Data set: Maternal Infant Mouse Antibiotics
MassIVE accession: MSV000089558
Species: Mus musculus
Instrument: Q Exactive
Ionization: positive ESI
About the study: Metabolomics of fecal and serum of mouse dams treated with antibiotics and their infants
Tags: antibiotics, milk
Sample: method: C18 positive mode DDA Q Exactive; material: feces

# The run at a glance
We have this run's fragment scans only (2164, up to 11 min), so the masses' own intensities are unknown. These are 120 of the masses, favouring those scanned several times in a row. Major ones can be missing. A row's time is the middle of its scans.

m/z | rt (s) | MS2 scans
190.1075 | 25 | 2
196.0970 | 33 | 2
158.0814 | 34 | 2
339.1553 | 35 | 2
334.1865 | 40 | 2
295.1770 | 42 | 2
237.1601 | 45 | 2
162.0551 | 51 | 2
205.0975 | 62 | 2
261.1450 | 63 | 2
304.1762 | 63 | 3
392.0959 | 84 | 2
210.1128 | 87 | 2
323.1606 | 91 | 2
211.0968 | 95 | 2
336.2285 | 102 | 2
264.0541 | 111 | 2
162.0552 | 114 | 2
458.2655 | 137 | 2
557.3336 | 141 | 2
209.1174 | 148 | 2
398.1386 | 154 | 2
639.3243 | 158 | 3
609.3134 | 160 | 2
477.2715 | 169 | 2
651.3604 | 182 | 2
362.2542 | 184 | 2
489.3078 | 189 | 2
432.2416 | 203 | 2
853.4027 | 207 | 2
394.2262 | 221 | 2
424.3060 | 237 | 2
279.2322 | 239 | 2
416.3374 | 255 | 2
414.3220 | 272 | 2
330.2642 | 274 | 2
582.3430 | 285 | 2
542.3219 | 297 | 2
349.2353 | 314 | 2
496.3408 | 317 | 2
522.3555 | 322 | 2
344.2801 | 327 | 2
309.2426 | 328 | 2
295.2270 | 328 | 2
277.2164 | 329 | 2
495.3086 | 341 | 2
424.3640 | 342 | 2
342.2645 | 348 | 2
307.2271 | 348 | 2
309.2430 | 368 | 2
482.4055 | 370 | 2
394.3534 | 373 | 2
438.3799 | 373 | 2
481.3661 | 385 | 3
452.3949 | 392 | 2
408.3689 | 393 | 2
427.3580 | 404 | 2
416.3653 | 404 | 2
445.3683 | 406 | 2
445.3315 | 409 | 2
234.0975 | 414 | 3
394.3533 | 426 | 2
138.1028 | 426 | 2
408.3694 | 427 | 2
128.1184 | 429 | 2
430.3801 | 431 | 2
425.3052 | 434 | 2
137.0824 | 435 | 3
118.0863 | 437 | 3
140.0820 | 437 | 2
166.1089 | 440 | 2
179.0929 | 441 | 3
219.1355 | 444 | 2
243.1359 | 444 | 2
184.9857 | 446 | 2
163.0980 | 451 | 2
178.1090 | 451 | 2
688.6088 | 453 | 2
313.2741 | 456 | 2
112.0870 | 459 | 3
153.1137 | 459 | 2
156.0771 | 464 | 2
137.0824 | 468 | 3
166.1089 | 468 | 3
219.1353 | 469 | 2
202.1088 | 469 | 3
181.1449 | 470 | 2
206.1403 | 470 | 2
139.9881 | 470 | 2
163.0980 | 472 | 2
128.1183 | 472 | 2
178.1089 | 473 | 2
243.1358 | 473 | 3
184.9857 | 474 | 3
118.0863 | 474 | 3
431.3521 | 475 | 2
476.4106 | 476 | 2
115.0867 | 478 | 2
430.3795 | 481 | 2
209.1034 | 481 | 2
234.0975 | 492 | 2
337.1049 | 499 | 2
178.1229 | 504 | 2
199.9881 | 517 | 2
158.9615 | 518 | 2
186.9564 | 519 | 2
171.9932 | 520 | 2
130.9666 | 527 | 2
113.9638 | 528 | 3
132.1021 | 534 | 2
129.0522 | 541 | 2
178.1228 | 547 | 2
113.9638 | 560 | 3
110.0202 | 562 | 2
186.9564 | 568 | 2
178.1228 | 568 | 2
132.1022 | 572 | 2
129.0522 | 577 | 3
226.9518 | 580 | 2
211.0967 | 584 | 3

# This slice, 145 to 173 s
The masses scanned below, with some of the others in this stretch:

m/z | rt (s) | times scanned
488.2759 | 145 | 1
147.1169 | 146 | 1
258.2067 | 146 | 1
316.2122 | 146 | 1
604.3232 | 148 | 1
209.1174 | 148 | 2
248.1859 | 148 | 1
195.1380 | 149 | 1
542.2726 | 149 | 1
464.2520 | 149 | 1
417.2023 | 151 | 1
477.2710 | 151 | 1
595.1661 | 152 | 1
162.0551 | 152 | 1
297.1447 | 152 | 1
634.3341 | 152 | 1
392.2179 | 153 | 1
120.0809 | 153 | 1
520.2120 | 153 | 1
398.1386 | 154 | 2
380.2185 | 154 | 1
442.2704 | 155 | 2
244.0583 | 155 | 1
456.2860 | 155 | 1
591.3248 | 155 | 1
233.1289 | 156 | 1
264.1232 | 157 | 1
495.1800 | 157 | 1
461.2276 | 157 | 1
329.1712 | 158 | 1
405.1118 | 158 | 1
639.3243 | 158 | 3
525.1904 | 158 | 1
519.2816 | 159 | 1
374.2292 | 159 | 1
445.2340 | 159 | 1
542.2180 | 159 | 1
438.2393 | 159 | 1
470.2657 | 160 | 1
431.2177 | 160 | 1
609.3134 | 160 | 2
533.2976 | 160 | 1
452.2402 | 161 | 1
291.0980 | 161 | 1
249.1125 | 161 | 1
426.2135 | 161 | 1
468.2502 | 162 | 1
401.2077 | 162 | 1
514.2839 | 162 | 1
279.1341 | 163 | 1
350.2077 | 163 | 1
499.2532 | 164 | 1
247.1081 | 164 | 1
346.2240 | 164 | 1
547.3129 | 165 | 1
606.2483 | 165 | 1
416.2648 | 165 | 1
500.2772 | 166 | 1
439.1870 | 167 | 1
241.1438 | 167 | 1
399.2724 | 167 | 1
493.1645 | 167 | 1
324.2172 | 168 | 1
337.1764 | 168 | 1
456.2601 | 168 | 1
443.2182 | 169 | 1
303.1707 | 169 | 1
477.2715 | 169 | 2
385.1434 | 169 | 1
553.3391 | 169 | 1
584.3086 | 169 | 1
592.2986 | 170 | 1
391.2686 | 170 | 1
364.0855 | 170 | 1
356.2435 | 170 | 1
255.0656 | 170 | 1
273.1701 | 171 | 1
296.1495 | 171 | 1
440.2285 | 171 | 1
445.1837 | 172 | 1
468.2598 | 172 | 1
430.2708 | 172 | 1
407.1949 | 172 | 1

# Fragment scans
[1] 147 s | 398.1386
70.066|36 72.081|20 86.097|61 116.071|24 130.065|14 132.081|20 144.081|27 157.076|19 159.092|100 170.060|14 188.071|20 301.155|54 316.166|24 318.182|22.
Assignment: Ion formula probably C17H24N3O6S+. The call may need more than this one scan. (p = 0.52).
Assigned peaks: m/z 70.066 C4H8N+; m/z 72.081 C4H10N+; m/z 86.097 C5H12N+; m/z 116.071 C5H10NO2+; m/z 130.065 C9H8N+; m/z 132.081 C9H10N+; m/z 144.081 C10H10N+; m/z 157.076 C10H9N2+; m/z 159.092 C10H11N2+; m/z 188.071 C11H10NO2+; m/z 301.155 C17H21N2O3+ loss of H3NO3S; m/z 316.166 C17H22N3O3+ loss of H2O3S; m/z 318.182 C17H24N3O3+ loss of SO3

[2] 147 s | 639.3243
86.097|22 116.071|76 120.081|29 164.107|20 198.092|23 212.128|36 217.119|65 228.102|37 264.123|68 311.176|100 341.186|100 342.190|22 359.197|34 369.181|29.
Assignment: C30H47N4O11+; most likely C30H46N4O11 as [M+H]+. No structure assigned. (p = 0.90).
Candidates for C30H46N4O11 [M+H]+, with the chance of each: CC(C)CC(NC(=O)C(Cc1ccccc1)NCC(=O)C(O)C(O)C(O)CO)C(=O)NC(C(=O)N1CCCC1C(=O)O)C(C)O (in silico) 0.11; not listed 0.89
Assigned peaks: m/z 86.097 C5H12N+; m/z 116.071 C5H10NO2+; m/z 120.081 C8H10N+; m/z 164.107 C10H14NO+; m/z 198.092 C13H12NO+; m/z 212.128 C11H18NO3+; m/z 217.119 C9H17N2O4+; m/z 228.102 C14H14NO2+; m/z 264.123 C14H18NO4+; m/z 311.176 C19H23N2O2+; m/z 341.186 C20H25N2O3+; m/z 359.197 C20H27N2O4+; m/z 369.181 C21H25N2O4+

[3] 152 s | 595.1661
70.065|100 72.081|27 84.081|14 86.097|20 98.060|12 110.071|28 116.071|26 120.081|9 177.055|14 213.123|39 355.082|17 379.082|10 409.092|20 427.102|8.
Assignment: Fragments with one fitting formula: 120.081 C8H10N+, 116.071 C5H10NO2+, 110.071 C5H8N3+, 98.060 C5H8NO+, 86.097 C5H12N+, 84.081 C5H10N+, 72.081 C4H10N+, 70.065 C4H8N+. Often a marker: 110.071 (histidine immonium), 86.097 (leucine or isoleucine immonium), 70.065 (proline immonium); isomers are possible.

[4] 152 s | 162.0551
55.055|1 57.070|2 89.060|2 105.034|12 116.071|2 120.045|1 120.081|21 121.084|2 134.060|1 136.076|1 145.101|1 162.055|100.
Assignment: Ion formula C9H8NO2+; adduct and structure open.

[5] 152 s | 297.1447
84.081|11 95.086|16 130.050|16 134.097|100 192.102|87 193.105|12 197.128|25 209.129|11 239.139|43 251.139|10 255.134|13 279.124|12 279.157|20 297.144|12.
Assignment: C14H21N2O5+; most likely C14H20N2O5 as [M+H]+. No structure assigned. (p = 0.90). Class: Carboxylic acids and derivatives. A better scan would help confirm this.
Candidates for C14H20N2O5 [M+H]+, with the chance of each: CC(=O)NC(CCCCn1cccc1C(=O)CO)C(=O)O (in silico) 0.10; CC(=O)NC(CCCCn1c(C=O)ccc1CO)C(=O)O (in silico) 0.03; not listed 0.87
Assigned peaks: m/z 84.081 C5H10N+; m/z 95.086 C7H11+; m/z 130.050 C5H8NO3+; m/z 134.097 C9H12N+; m/z 192.102 C11H14NO2+; m/z 197.128 C10H17N2O2+; m/z 209.129 C11H17N2O2+ loss of C3H4O3; m/z 239.139 C12H19N2O3+ loss of C2H2O2; m/z 251.139 C13H19N2O3+ loss of CH2O2; m/z 255.134 C12H19N2O4+ loss of C2H2O; m/z 297.144 precursor

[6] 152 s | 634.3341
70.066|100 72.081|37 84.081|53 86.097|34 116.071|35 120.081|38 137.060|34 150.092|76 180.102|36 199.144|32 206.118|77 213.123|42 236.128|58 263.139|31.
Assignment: Fragments with one fitting formula: 150.092 C9H12NO+, 137.060 C8H9O2+, 120.081 C8H10N+, 116.071 C5H10NO2+, 86.097 C5H12N+, 84.081 C5H10N+, 72.081 C4H10N+, 70.066 C4H8N+. Often a marker: 120.081 (phenylalanine immonium), 86.097 (leucine or isoleucine immonium), 84.081 (lysine or pipecolate immonium); isomers are possible. Formula candidates: C32H48N3O10+ 0.33.

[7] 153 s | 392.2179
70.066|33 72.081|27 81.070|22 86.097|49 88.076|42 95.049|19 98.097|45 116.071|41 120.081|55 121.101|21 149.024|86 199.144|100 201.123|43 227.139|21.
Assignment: Ion formula probably C20H30N3O5+. (p = 0.56).
Assigned peaks: m/z 70.066 C4H8N+; m/z 72.081 C4H10N+; m/z 81.070 C6H9+; m/z 86.097 C5H12N+; m/z 88.076 C4H10NO+; m/z 95.049 C6H7O+; m/z 98.097 C6H12N+; m/z 116.071 C5H10NO2+; m/z 120.081 C8H10N+; m/z 149.024 C8H5O3+; m/z 199.144 C10H19N2O2+; m/z 201.123 C9H17N2O3+; m/z 227.139 C11H19N2O3+

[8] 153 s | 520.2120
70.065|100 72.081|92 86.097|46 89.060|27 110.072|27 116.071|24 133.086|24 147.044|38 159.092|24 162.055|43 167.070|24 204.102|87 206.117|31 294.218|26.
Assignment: Ion formula probably C25H34N3O7S+. This ion alone may not settle the call. (p = 0.77).
Assigned peaks: m/z 70.065 C4H8N+; m/z 72.081 C4H10N+; m/z 86.097 C5H12N+; m/z 110.072 C5H8N3+; m/z 116.071 C5H10NO2+; m/z 147.044 C9H7O2+; m/z 159.092 C10H11N2+; m/z 162.055 C9H8NO2+; m/z 167.070 C9H11O3+; m/z 204.102 C12H14NO2+; m/z 206.117 C12H16NO2+; m/z 294.218 C16H28N3O2+

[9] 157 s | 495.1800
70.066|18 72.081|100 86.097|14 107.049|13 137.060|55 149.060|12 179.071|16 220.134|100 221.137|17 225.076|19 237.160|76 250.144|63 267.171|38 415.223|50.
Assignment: Precursor loses SO3 to 415.223. Fragments with one fitting formula: 137.060 C8H9O2+, 107.049 C7H7O+, 86.097 C5H12N+, 72.081 C4H10N+, 70.066 C4H8N+. Often a marker: 70.066 (proline immonium); isomers are possible. Formula candidates: C23H31N2O8S+ 0.39.

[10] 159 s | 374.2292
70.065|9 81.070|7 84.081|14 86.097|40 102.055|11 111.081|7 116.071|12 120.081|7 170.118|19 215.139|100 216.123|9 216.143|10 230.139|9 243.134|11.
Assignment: C17H32N3O6+; most likely C17H31N3O6 as [M+H]+. No structure assigned. (p = 0.87).
Assigned peaks: m/z 70.065 C4H8N+; m/z 81.070 C6H9+; m/z 84.081 C5H10N+; m/z 86.097 C5H12N+; m/z 102.055 C4H8NO2+; m/z 111.081 C7H11O+; m/z 116.071 C5H10NO2+; m/z 120.081 C8H10N+; m/z 170.118 C9H16NO2+; m/z 215.139 C10H19N2O3+; m/z 216.123 C10H18NO4+; m/z 230.139 C11H20NO4+; m/z 243.134 C11H19N2O4+

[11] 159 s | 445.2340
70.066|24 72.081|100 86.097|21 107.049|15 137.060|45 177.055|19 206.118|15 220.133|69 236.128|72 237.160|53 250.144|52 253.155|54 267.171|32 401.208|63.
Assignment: Ion formula probably C24H33N2O6+. (p = 0.55).
Candidates for C24H32N2O6 [M+H]+, with the chance of each: JBIR-94, COc1cc(CCC(=O)NCCCCNC(=O)CCc2ccc(O)c(OC)c2)ccc1O 0.39; not listed 0.61
Assigned peaks: m/z 70.066 C4H8N+; m/z 72.081 C4H10N+; m/z 86.097 C5H12N+; m/z 107.049 C7H7O+; m/z 137.060 C8H9O2+; m/z 177.055 C10H9O3+; m/z 206.118 C12H16NO2+; m/z 220.133 C13H18NO2+; m/z 236.128 C13H18NO3+; m/z 237.160 C13H21N2O2+; m/z 250.144 C14H20NO3+; m/z 253.155 C13H21N2O3+; m/z 267.171 C14H23N2O3+; m/z 401.208 C22H29N2O5+ loss of C2H4O

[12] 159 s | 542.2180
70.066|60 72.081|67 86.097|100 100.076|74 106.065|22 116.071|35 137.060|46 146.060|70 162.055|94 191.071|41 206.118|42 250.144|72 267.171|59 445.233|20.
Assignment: Ion formula probably C24H36N3O9S+. This ion alone may not settle the call. (p = 0.85).
Assigned peaks: m/z 70.066 C4H8N+; m/z 72.081 C4H10N+; m/z 86.097 C5H12N+; m/z 100.076 C5H10NO+; m/z 106.065 C7H8N+; m/z 116.071 C5H10NO2+; m/z 137.060 C8H9O2+; m/z 146.060 C9H8NO+; m/z 162.055 C9H8NO2+; m/z 191.071 C11H11O3+; m/z 206.118 C12H16NO2+; m/z 250.144 C14H20NO3+; m/z 267.171 C14H23N2O3+; m/z 445.233 C24H33N2O6+ loss of H3NO3S

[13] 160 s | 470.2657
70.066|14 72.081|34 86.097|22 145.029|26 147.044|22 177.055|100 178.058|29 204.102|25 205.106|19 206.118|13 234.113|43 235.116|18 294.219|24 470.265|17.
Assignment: C26H36N3O5+; most likely C26H35N3O5 as [M+H]+. No structure assigned. (p = 0.87).
Candidates for C26H35N3O5 [M+H]+, with the chance of each: COc1cc(C=CC(=O)N(CCCCN)CCCNC(=O)CCc2ccc(O)cc2)ccc1O (in silico) 0.09; COc1cc(C=CC(=O)NCCCCNCCCNC(=O)CCc2ccc(O)cc2)ccc1O (in silico) 0.07; not listed 0.84
Assigned peaks: m/z 70.066 C4H8N+; m/z 72.081 C4H10N+; m/z 86.097 C5H12N+; m/z 145.029 C9H5O2+; m/z 147.044 C9H7O2+; m/z 177.055 C10H9O3+; m/z 204.102 C12H14NO2+; m/z 206.118 C12H16NO2+; m/z 234.113 C13H16NO3+; m/z 294.219 C16H28N3O2+; m/z 470.265 precursor

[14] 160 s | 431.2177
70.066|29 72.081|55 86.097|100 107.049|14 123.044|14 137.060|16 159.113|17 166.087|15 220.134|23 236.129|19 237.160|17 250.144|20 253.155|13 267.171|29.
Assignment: C23H31N2O6+; most likely C23H30N2O6 as [M+H]+. No structure assigned. (p = 0.76).
Assigned peaks: m/z 70.066 C4H8N+; m/z 72.081 C4H10N+; m/z 86.097 C5H12N+; m/z 107.049 C7H7O+; m/z 123.044 C7H7O2+; m/z 137.060 C8H9O2+; m/z 159.113 C7H15N2O2+; m/z 166.087 C9H12NO2+; m/z 220.134 C13H18NO2+; m/z 236.129 C13H18NO3+; m/z 237.160 C13H21N2O2+; m/z 250.144 C14H20NO3+; m/z 253.155 C13H21N2O3+; m/z 267.171 C14H23N2O3+

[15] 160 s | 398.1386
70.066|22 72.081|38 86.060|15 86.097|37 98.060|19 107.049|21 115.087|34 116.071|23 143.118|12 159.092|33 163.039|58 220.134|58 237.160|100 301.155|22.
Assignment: Ion formula probably C17H24N3O6S+. (p = 0.55).
Assigned peaks: m/z 70.066 C4H8N+; m/z 72.081 C4H10N+; m/z 86.060 C4H8NO+; m/z 86.097 C5H12N+; m/z 98.060 C5H8NO+; m/z 107.049 C7H7O+; m/z 115.087 C5H11N2O+; m/z 116.071 C5H10NO2+; m/z 143.118 C7H15N2O+; m/z 159.092 C10H11N2+; m/z 163.039 C9H7O3+; m/z 220.134 C13H18NO2+; m/z 237.160 C13H21N2O2+; m/z 301.155 C17H21N2O3+ loss of H3NO3S

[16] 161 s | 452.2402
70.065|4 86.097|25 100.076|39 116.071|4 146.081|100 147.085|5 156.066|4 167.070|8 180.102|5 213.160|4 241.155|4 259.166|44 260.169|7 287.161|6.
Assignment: C22H34N3O7+; most likely C22H33N3O7 as [M+H]+. No structure assigned. (p = 0.88). Class: Carboxylic acids and derivatives.
Assigned peaks: m/z 86.097 C5H12N+; m/z 100.076 C5H10NO+; m/z 116.071 C5H10NO2+; m/z 146.081 C6H12NO3+; m/z 156.066 C7H10NO3+; m/z 167.070 C9H11O3+; m/z 180.102 C10H14NO2+; m/z 213.160 C11H21N2O2+; m/z 259.166 C12H23N2O4+; m/z 287.161 C13H23N2O5+

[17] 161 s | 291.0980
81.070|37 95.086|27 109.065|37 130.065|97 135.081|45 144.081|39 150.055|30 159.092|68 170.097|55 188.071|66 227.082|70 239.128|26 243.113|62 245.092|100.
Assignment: Tentatively Malonyltryptophan, O=C(O)CC(=O)NC(Cc1c[nH]c2ccccc12)C(=O)O (C14H14N2O5, [M+H]+). (p = 0.63). Class: Carboxylic acids and derivatives. A better scan would help confirm this.
Candidates for C14H14N2O5 [M+H]+, with the chance of each: Malonyltryptophan, O=C(O)CC(=O)NC(Cc1c[nH]c2ccccc12)C(=O)O 0.63; not listed 0.37
Assigned peaks: m/z 81.070 C6H9+; m/z 95.086 C7H11+; m/z 109.065 C7H9O+; m/z 130.065 C9H8N+; m/z 135.081 C9H11O+; m/z 144.081 C10H10N+; m/z 150.055 C8H8NO2+; m/z 159.092 C10H11N2+; m/z 170.097 C12H12N+; m/z 188.071 C11H10NO2+; m/z 227.082 C13H11N2O2+ loss of CH2O2 + H2O; m/z 245.092 C13H13N2O3+ loss of CH2O2

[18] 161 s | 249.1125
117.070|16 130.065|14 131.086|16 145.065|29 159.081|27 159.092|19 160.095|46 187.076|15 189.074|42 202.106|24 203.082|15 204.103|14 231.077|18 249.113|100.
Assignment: Precursor loses C5H8O4 to 117.070. Fragments with one fitting formula: 159.092 C10H11N2+, 131.086 C10H11+, 130.065 C9H8N+, 117.070 C9H9+. Often a marker: 159.092 (tryptophan immonium), 130.065 (indole methylene); isomers are possible.

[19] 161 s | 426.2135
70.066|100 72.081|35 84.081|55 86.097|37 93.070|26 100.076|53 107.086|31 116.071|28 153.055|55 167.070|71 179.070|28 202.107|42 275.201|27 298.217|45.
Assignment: Formula candidates: C21H32NO8+ 0.55. If C21H32NO8+: assigned product ions: 275.201 C18H27O2+, 202.107 C9H16NO4+, 179.070 C10H11O3+, 167.070 C9H11O3+, 153.055 C8H9O3+, 107.086 C8H11+, 93.070 C7H9+.

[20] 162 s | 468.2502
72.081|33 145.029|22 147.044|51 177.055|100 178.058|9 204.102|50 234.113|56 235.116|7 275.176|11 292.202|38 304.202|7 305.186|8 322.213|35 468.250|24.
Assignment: Tentatively COc1cc(C=CC(=O)NCCCCN(CCCN)C(=O)C=Cc2ccc(O)cc2)ccc1O or a related isomer (C26H33N3O5, [M+H]+). (p = 0.53). Class: Cinnamic acids and derivatives.
Candidates for C26H33N3O5 [M+H]+, with the chance of each: COc1cc(C=CC(=O)NCCCCN(CCCN)C(=O)C=Cc2ccc(O)cc2)ccc1O 0.12; COc1cc(C=CC(=O)NCCCCNCCCNC(=O)C=Cc2ccc(O)cc2)ccc1O 0.11; COc1cc(C=CC(=O)N(CCCCN)CCCNC(=O)C=Cc2ccc(O)cc2)ccc1O 0.10; COc1cc(C=CC(=O)NCCCNCCCCNC(=O)C=Cc2ccc(O)cc2)ccc1O 0.05; not listed 0.62
Assigned peaks: m/z 72.081 C4H10N+; m/z 145.029 C9H5O2+; m/z 147.044 C9H7O2+; m/z 177.055 C10H9O3+; m/z 204.102 C12H14NO2+; m/z 234.113 C13H16NO3+; m/z 275.176 C16H23N2O2+; m/z 292.202 C16H26N3O2+; m/z 304.202 C17H26N3O2+; m/z 305.186 C17H25N2O3+; m/z 322.213 C17H28N3O3+; m/z 468.250 precursor

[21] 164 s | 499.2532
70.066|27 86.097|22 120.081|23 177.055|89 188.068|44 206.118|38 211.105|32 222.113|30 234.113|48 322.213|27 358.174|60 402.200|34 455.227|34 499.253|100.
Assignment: C24H36N4NaO6+; most likely C24H36N4O6 as [M+Na]+. No structure assigned. (p = 0.76).
Assigned peaks: m/z 70.066 C4H8N+; m/z 86.097 C5H12N+; m/z 120.081 C8H10N+; m/z 177.055 C10H9O3+; m/z 188.068 C9H11NNaO2+; m/z 206.118 C12H16NO2+; m/z 211.105 C8H16N2NaO3+; m/z 222.113 C12H16NO3+; m/z 234.113 C13H16NO3+; m/z 322.213 C17H28N3O3+; m/z 358.174 C17H25N3NaO4+; m/z 402.200 C19H29N3NaO5+ loss of C5H7NO; m/z 455.227 C22H32N4NaO5+ loss of C2H4O; m/z 499.253 precursor

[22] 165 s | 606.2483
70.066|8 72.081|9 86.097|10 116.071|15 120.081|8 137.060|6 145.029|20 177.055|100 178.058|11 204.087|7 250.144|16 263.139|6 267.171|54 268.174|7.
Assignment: Fragments with one fitting formula: 120.081 C8H10N+, 116.071 C5H10NO2+, 86.097 C5H12N+, 72.081 C4H10N+, 70.066 C4H8N+. Formula candidates: C29H40N3O9S+ 0.19.

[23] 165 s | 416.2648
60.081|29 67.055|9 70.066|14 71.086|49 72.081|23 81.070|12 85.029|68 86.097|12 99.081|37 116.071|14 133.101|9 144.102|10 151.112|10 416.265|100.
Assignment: Tentatively the lipid CAR 14:2;O3 (C21H37NO7, [M+H]+). (p = 0.58).
Assigned peaks: m/z 60.081 C3H10N+; m/z 67.055 C5H7+; m/z 70.066 C4H8N+; m/z 71.086 C5H11+; m/z 72.081 C4H10N+; m/z 81.070 C6H9+; m/z 85.029 C4H5O2+; m/z 86.097 C5H12N+; m/z 99.081 C6H11O+; m/z 116.071 C5H10NO2+; m/z 133.101 C10H13+; m/z 144.102 C7H14NO2+; m/z 151.112 C10H15O+; m/z 416.265 precursor

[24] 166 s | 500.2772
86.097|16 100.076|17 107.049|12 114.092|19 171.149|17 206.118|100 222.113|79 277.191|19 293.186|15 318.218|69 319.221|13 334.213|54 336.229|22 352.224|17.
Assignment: C27H38N3O6+; most likely C27H37N3O6 as [M+H]+. No structure assigned. (p = 0.80). Class: Phenols.
Candidates for C27H37N3O6 [M+H]+, with the chance of each: CC(=O)NCCCCN(CCCNC(=O)CCc1ccc(O)cc1)C(=O)CCc1ccc(O)c(O)c1 (in silico) 0.11; CC(=O)NCCCCN(CCCNC(=O)CCc1ccc(O)c(O)c1)C(=O)CCc1ccc(O)cc1 (in silico) 0.03; not listed 0.86
Assigned peaks: m/z 86.097 C5H12N+; m/z 100.076 C5H10NO+; m/z 107.049 C7H7O+; m/z 114.092 C6H12NO+; m/z 171.149 C9H19N2O+; m/z 206.118 C12H16NO2+; m/z 222.113 C12H16NO3+; m/z 277.191 C16H25N2O2+; m/z 293.186 C16H25N2O3+; m/z 318.218 C18H28N3O2+; m/z 334.213 C18H28N3O3+; m/z 336.229 C18H30N3O3+; m/z 352.224 C18H30N3O4+

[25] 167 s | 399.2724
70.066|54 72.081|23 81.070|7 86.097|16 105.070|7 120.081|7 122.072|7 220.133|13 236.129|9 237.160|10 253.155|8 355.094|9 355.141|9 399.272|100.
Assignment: Fragments with one fitting formula: 122.072 C6H8N3+, 120.081 C8H10N+, 105.070 C8H9+, 86.097 C5H12N+, 81.070 C6H9+, 72.081 C4H10N+, 70.066 C4H8N+. Often a marker: 86.097 (leucine or isoleucine immonium), 70.066 (proline immonium); isomers are possible.

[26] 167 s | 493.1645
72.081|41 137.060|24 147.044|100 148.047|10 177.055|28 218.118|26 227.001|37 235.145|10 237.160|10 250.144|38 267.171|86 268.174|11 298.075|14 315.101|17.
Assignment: Formula candidates: C23H29N2O8S+ 0.59. If C23H29N2O8S+: assigned ions: 298.075 C13H16NO5S+, 267.171 C14H23N2O3+, 250.144 C14H20NO3+, 237.160 C13H21N2O2+, 235.145 C13H19N2O2+, 227.001 C9H7O5S+, 218.118 C13H16NO2+, 177.055 C10H9O3+, 147.044 C9H7O2+, 137.060 C8H9O2+, 72.081 C4H10N+.

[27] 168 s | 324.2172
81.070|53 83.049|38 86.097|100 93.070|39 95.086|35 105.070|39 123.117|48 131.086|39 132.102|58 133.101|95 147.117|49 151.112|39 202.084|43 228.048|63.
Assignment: Likely JA-L-Ile, CCC=CCC1C(=O)CCC1CC(=O)NC(C(=O)O)C(C)CC or a close isomer (C18H29NO4, [M+H]+). (p = 0.87). Class: Carboxylic acids and derivatives.
Assigned peaks: m/z 81.070 C6H9+; m/z 83.049 C5H7O+; m/z 86.097 C5H12N+; m/z 93.070 C7H9+; m/z 95.086 C7H11+; m/z 105.070 C8H9+; m/z 123.117 C9H15+; m/z 131.086 C10H11+; m/z 132.102 C6H14NO2+; m/z 133.101 C10H13+; m/z 147.117 C11H15+; m/z 151.112 C10H15O+

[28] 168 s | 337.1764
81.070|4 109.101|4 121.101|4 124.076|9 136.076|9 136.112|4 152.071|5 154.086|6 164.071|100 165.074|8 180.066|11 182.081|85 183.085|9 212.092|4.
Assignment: C17H25N2O5+; most likely C17H24N2O5 as [M+H]+. No structure assigned. A better scan would help confirm this. (p = 0.80).
Assigned peaks: m/z 81.070 C6H9+; m/z 124.076 C7H10NO+; m/z 136.076 C8H10NO+; m/z 152.071 C8H10NO2+; m/z 154.086 C8H12NO2+; m/z 164.071 C9H10NO2+; m/z 180.066 C9H10NO3+; m/z 182.081 C9H12NO3+

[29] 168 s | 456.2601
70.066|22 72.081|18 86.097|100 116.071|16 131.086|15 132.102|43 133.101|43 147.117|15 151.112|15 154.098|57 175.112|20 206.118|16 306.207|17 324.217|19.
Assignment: C23H38NO8+; most likely C23H37NO8 as [M+H]+. No structure assigned. (p = 0.76). Class: Carboxylic acids and derivatives.
Candidates for C23H37NO8 [M+H]+, with the chance of each: CCC=CCC1C(=O)CCC1CC(=O)NC(C(=O)OC1OCC(O)C(O)C1O)C(C)CC (in silico) 0.15; not listed 0.85
Assigned peaks: m/z 70.066 C4H8N+; m/z 72.081 C4H10N+; m/z 86.097 C5H12N+; m/z 116.071 C5H10NO2+; m/z 131.086 C10H11+; m/z 132.102 C6H14NO2+; m/z 133.101 C10H13+; m/z 147.117 C11H15+; m/z 151.112 C10H15O+; m/z 175.112 C12H15O+; m/z 206.118 C12H16NO2+; m/z 306.207 C18H28NO3+; m/z 324.217 C18H30NO4+

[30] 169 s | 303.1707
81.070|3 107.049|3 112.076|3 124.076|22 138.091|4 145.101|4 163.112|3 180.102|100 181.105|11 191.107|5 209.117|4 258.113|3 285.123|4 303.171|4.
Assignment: Ion formula probably C17H23N2O3+. (p = 0.53).
Assigned peaks: m/z 124.076 C7H10NO+; m/z 180.102 C10H14NO2+; m/z 191.107 C12H15O2+; m/z 303.171 precursor

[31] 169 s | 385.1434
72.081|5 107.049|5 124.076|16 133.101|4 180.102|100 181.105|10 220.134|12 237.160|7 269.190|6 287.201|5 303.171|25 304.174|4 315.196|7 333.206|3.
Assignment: Fragments with one fitting formula: 124.076 C7H10NO+, 72.081 C4H10N+. Formula candidates: C17H25N2O6S+ 0.15.

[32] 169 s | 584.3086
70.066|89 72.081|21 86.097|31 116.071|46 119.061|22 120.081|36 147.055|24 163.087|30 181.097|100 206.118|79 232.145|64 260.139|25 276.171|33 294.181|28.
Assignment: Fragments with one fitting formula: 120.081 C8H10N+, 119.061 C7H7N2+, 116.071 C5H10NO2+, 86.097 C5H12N+, 72.081 C4H10N+, 70.066 C4H8N+. Often a marker: 120.081 (phenylalanine immonium), 86.097 (leucine or isoleucine immonium), 70.066 (proline immonium); isomers are possible. Formula candidates: C30H42N5O7+ 0.24.

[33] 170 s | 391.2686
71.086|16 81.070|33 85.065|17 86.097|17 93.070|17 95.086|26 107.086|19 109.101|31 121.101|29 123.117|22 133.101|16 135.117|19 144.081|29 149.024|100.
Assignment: Fragments with one fitting formula: 144.081 C10H10N+, 135.117 C10H15+, 133.101 C10H13+, 123.117 C9H15+, 109.101 C8H13+, 107.086 C8H11+, 95.086 C7H11+, 93.070 C7H9+, 86.097 C5H12N+, 85.065 C5H9O+, 81.070 C6H9+, 71.086 C5H11+. Often a marker: 86.097 (leucine or isoleucine immonium); isomers are possible.

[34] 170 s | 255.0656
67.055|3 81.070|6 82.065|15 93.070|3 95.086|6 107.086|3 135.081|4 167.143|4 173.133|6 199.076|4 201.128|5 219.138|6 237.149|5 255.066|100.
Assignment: C15H11O4+; most likely C15H10O4 as [M+H]+. No structure assigned.

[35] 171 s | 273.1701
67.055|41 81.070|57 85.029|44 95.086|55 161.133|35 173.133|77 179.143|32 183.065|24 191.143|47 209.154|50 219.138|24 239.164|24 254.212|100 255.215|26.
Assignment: Precursor loses 3 H2O to 219.138, CH2O2 + H2O to 209.154. Fragments with one fitting formula: 95.086 C7H11+, 85.029 C4H5O2+, 81.070 C6H9+, 67.055 C5H7+.

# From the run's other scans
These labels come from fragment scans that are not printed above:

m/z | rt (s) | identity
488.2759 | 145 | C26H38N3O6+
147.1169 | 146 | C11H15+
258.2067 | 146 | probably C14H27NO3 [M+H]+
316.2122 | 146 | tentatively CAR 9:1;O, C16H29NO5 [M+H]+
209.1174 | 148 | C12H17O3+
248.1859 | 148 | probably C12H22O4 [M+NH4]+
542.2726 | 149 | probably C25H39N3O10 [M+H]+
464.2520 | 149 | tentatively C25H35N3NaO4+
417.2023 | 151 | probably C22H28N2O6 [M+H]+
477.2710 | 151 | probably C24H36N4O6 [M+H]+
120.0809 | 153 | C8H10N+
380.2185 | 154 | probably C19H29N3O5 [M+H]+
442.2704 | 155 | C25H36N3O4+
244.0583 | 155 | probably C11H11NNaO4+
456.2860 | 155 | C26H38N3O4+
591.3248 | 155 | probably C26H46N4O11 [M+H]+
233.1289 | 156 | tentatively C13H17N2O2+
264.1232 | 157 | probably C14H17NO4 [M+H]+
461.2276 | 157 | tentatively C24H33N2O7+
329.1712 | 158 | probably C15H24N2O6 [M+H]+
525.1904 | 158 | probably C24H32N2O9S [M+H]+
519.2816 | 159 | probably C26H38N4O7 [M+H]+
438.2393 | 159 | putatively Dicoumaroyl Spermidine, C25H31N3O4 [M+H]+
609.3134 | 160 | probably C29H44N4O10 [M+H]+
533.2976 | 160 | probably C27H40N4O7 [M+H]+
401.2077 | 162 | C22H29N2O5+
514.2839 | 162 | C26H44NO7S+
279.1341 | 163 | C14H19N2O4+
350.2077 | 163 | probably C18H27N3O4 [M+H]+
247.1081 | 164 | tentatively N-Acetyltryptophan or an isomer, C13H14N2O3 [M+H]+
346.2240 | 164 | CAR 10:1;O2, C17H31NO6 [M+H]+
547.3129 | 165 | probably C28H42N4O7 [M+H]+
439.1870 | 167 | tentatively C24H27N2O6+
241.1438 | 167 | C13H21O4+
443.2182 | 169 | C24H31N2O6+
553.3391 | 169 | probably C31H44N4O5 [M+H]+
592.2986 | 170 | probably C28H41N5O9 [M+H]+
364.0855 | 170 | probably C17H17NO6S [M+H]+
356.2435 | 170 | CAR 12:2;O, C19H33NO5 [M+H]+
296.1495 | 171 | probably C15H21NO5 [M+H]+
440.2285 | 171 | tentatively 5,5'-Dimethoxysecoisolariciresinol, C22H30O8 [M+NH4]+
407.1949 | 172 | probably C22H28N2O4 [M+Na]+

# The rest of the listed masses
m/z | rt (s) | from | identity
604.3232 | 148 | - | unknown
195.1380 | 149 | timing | probably [M+H-2H2O]+ of the molecule that gives 248.1859 (C12H22O4)
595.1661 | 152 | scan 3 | unknown
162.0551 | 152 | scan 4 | probably C9H8NO2+
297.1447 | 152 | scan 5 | probably C14H20N2O5 [M+H]+
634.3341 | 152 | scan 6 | unknown
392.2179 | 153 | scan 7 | tentatively C20H30N3O5+
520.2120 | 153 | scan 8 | tentatively C25H34N3O7S+
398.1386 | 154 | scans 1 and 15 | tentatively C17H24N3O6S+
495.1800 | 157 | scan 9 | unknown
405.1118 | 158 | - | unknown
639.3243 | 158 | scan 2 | probably C30H46N4O11 [M+H]+
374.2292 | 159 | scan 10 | probably C17H31N3O6 [M+H]+
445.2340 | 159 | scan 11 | tentatively C24H33N2O6+
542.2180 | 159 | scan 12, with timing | probably [M+NH4]+ of the molecule that gives 525.1904 (C24H32N2O9S)
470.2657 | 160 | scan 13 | probably C26H35N3O5 [M+H]+
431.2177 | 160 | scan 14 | probably C23H30N2O6 [M+H]+
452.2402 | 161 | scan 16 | probably C22H33N3O7 [M+H]+
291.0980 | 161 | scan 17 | tentatively Malonyltryptophan, C14H14N2O5 [M+H]+
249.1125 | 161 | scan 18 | unknown
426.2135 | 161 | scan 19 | unknown
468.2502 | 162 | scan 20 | tentatively COc1cc(C=CC(=O)NCCCCN(CCCN)C(=O)C=Cc2ccc(O)cc2)ccc1O or an isomer, C26H33N3O5 [M+H]+
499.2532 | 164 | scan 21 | probably C24H36N4O6 [M+Na]+
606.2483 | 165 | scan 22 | unknown
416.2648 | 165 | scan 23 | tentatively CAR 14:2;O3, C21H37NO7 [M+H]+
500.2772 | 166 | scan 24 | probably C27H37N3O6 [M+H]+
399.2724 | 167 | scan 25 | unknown
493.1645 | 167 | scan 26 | unknown
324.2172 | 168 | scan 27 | likely JA-L-Ile or an isomer, C18H29NO4 [M+H]+
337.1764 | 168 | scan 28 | probably C17H24N2O5 [M+H]+
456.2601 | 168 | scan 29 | probably C23H37NO8 [M+H]+
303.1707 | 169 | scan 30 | tentatively C17H23N2O3+
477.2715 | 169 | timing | probably [M+H]+ of the molecule that gives 499.2532 (C24H36N4O6)
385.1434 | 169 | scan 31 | unknown
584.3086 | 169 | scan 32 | unknown
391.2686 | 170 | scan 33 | unknown
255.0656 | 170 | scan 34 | probably C15H10O4 [M+H]+
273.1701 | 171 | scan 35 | unknown
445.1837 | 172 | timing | probably [M+Na]+ of the molecule that gives 440.2285 (tentatively 5,5'-Dimethoxysecoisolariciresinol)
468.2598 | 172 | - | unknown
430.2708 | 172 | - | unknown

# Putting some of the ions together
- At 148 s, 2 masses probably come from one molecule, C12H22O4: 248.1859 [M+NH4]+ and 195.1380 [M+H-2H2O]+.
- At 158 s, 2 masses probably come from one molecule, C24H32N2O9S: 525.1904 [M+H]+ and 542.2180 [M+NH4]+.
- At 164 s, 2 masses probably come from one molecule, C24H36N4O6: 499.2532 [M+Na]+ and 477.2715 [M+H]+.
- At 171 s, 2 masses probably come from one molecule, tentatively 5,5'-Dimethoxysecoisolariciresinol (C22H30O8): 440.2285 [M+NH4]+ and 445.1837 [M+Na]+.